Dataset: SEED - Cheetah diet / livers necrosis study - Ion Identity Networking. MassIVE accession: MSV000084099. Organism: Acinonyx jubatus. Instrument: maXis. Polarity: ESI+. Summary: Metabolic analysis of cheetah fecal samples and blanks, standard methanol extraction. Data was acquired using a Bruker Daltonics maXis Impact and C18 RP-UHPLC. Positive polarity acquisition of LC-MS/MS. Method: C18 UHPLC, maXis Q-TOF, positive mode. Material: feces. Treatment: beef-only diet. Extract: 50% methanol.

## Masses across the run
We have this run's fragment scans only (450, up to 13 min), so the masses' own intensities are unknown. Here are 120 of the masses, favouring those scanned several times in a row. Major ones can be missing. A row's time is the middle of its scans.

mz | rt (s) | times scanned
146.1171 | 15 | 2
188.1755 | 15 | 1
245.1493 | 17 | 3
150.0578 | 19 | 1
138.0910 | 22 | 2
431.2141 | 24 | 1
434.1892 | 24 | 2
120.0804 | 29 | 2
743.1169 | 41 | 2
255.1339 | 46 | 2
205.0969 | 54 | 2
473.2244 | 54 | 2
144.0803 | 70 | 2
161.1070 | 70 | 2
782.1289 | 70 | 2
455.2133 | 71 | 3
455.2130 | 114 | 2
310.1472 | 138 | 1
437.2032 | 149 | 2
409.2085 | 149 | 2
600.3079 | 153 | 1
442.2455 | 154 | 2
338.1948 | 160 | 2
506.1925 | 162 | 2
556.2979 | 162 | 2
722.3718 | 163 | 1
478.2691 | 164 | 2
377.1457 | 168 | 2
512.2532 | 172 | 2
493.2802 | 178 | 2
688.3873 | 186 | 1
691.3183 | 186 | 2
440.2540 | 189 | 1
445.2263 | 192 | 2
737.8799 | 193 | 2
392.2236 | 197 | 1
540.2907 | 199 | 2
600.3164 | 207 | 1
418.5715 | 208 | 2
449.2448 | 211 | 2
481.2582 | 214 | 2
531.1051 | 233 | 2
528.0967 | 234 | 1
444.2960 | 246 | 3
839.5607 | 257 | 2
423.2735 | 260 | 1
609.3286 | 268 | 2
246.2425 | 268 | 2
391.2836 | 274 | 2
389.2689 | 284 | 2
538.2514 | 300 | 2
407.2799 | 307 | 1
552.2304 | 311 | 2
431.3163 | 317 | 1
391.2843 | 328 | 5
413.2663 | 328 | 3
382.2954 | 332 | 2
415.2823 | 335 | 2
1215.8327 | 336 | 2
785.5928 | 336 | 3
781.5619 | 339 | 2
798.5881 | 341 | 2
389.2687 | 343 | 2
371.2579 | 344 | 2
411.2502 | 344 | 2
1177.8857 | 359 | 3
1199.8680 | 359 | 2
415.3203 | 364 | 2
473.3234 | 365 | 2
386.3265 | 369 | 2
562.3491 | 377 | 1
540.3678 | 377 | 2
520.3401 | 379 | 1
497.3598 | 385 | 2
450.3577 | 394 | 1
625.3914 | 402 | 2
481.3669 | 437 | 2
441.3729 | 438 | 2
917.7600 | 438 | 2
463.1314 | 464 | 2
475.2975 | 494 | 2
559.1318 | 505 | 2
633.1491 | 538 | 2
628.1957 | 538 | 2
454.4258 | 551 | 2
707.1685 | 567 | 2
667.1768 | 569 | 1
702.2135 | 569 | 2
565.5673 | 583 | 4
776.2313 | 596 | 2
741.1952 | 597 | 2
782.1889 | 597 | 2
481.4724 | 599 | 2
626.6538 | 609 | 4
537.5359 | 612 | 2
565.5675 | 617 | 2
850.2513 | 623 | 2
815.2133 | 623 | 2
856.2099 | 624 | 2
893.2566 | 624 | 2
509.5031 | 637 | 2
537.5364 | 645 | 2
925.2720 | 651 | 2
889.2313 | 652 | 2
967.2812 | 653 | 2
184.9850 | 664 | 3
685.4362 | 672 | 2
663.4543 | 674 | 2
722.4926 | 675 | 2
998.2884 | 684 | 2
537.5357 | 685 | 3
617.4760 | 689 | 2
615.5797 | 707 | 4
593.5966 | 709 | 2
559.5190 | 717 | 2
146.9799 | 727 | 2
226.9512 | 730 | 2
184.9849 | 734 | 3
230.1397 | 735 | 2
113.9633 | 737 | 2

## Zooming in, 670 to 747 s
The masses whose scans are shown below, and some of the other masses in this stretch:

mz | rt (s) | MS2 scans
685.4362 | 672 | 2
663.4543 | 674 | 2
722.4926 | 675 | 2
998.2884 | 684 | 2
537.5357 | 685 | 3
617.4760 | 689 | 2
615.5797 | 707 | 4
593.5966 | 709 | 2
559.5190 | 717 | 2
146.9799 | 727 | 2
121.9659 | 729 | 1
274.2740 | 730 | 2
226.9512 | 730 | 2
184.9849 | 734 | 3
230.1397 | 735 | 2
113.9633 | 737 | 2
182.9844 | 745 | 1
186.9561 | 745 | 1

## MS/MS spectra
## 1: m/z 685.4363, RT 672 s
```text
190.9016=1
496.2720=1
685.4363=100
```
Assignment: Tentative composition C42H63NaO4P+. Another ion of the same compound would help confirm this.

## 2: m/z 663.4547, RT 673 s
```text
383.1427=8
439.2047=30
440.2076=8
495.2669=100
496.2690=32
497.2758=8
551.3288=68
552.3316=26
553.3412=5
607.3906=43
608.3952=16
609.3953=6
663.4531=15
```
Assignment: [M+H]+, C42H63O4P, CC(C)(C)c1ccc(OP(=O)(Oc2ccc(C(C)(C)C)cc2C(C)(C)C)Oc2ccc(C(C)(C)C)cc2C(C)(C)C)c(C(C)(C)C)c1, Tris(2,4-di-tert-butylphenyl)phosphate [level 2]. Compound class: Organic acids and derivatives / Organic phosphoric acids and derivatives.
Peak formulas, by exact mass:
  439.2047 C26H32O4P+
  495.2669 C30H40O4P+
  551.3288 C34H48O4P+
  607.3906 C38H56O4P+
  663.4531 C42H64O4P+ precursor

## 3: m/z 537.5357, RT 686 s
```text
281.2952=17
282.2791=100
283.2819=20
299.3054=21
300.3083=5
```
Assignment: Tentatively N-[2-(hexadecanoylamino)ethyl]hexadecanamide, CCCCCCCCCCCCCCCC(=O)NCCNC(=O)CCCCCCCCCCCCCCC or a related isomer (C34H68N2O2, [M+H]+). Estimated probability 0.68. Likely class: Fatty Acyls.
Peak formulas, by exact mass:
  281.2952 C18H37N2+
  282.2791 C18H36NO+
  299.3054 C18H39N2O+

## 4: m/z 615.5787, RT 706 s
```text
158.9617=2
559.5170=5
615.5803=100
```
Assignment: Likely inorganic or metal-containing ion. This scan alone may not settle the call. Estimated probability 0.78.

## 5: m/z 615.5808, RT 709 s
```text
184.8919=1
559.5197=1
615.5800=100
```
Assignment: Likely inorganic or metal-containing ion. This scan alone may not settle the call. Estimated probability 0.78.

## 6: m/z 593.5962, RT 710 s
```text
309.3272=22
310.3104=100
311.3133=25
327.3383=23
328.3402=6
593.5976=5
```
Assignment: Tentative composition C38H77N2O2+. The call may need more than this one scan. Estimated probability 0.55.
Possible structures for C38H76N2O2 [M+H]+ (probability):
  CCCCCCCCCCCCCCCCCC(=O)NCCNC(=O)CCCCCCCCCCCCCCCCC 32%
  something else 68%
Peak formulas, by exact mass:
  309.3272 C20H41N2+
  310.3104 C20H40NO+
  593.5976 C38H77N2O2+ precursor

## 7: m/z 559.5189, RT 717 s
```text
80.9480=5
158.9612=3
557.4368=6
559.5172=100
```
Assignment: Likely inorganic or metal-containing ion. Estimated probability 0.80.

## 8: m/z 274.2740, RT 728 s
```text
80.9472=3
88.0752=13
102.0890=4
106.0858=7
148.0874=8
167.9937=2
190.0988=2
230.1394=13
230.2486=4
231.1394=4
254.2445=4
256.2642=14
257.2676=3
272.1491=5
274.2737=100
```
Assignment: Tentatively Lauryldiethanolamine, CCCCCCCCCCCCN(CCO)CCO or a related isomer (C16H35NO2, [M+H]+).

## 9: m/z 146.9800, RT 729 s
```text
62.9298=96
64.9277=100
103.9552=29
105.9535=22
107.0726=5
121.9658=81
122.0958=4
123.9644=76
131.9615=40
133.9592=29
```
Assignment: Likely inorganic or metal-containing ion. Estimated probability 0.80.

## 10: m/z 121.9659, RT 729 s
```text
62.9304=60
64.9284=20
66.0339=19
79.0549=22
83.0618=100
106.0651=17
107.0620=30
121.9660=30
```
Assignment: Likely inorganic or metal-containing ion. This scan alone may not settle the call. Estimated probability 0.78.

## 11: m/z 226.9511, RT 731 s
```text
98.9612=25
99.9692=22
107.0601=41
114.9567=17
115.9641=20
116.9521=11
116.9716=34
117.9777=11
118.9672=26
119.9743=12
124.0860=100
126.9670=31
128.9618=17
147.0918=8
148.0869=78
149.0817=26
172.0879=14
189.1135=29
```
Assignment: Likely salt cluster ion. This scan alone may not settle the call. Estimated probability 0.78.

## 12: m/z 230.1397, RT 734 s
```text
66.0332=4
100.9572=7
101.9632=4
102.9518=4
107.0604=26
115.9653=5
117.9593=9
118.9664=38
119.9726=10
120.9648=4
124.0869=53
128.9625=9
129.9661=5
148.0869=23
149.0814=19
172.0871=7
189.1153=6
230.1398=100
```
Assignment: Tentative composition C12H16N5+. This scan alone may not settle the call. Estimated probability 0.81.
Peak formulas, by exact mass:
  66.0332 C4H4N+
  107.0604 C6H7N2+
  124.0869 C6H10N3+
  148.0869 C8H10N3+
  149.0814 C7H9N4+
  172.0871 C10H10N3+
  230.1398 C12H16N5+ precursor

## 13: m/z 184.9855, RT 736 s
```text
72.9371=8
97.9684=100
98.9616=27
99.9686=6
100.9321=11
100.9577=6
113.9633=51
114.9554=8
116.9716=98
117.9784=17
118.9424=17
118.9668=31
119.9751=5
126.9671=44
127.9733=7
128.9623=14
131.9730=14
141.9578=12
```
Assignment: Likely inorganic or metal-containing ion. Estimated probability 0.80.

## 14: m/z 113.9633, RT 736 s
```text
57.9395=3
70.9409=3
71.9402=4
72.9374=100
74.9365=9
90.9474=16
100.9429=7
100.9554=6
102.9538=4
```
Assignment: Likely inorganic or metal-containing ion. Estimated probability 0.80.

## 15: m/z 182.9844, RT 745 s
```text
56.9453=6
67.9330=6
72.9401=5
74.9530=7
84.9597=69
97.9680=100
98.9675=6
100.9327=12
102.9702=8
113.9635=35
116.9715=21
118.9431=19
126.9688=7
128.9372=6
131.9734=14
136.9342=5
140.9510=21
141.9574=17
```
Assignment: Likely inorganic or metal-containing ion. Estimated probability 0.80.

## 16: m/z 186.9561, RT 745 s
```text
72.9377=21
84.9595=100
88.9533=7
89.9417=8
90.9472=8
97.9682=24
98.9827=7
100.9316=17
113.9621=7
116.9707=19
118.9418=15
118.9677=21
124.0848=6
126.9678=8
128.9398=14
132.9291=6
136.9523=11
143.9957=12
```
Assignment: Likely inorganic or metal-containing ion. Estimated probability 0.80.

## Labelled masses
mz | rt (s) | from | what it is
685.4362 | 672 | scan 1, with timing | probably [M+Na]+ of the molecule that gives 663.4543 (putatively Tris(2,4-di-tert-butylphenyl)phosphate), usually a lab contaminant
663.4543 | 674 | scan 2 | putatively Tris(2,4-di-tert-butylphenyl)phosphate, C42H63O4P [M+H]+, usually a lab contaminant
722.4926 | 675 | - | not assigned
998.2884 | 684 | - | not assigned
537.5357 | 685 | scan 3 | tentatively N-[2-(hexadecanoylamino)ethyl]hexadecanamide or an isomer, C34H68N2O2 [M+H]+, usually a lab contaminant
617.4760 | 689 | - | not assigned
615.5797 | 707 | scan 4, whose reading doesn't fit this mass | not assigned
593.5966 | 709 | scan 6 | tentatively C38H77N2O2+
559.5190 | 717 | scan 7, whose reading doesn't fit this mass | not assigned
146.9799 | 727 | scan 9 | probably an inorganic or metal-containing ion
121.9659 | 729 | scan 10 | probably an inorganic or metal-containing ion
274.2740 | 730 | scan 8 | tentatively Lauryldiethanolamine or an isomer, C16H35NO2 [M+H]+, usually a lab contaminant
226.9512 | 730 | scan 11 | probably a salt cluster ion
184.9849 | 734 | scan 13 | probably an inorganic or metal-containing ion
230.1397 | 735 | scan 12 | tentatively C12H16N5+
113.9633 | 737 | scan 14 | probably an inorganic or metal-containing ion
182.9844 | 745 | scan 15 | probably an inorganic or metal-containing ion
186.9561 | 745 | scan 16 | probably an inorganic or metal-containing ion

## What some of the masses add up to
- At 674 s, 2 masses probably come from one molecule, putatively Tris(2,4-di-tert-butylphenyl)phosphate (C42H63O4P), usually a lab contaminant: 663.4543 [M+H]+ and 685.4362 [M+Na]+.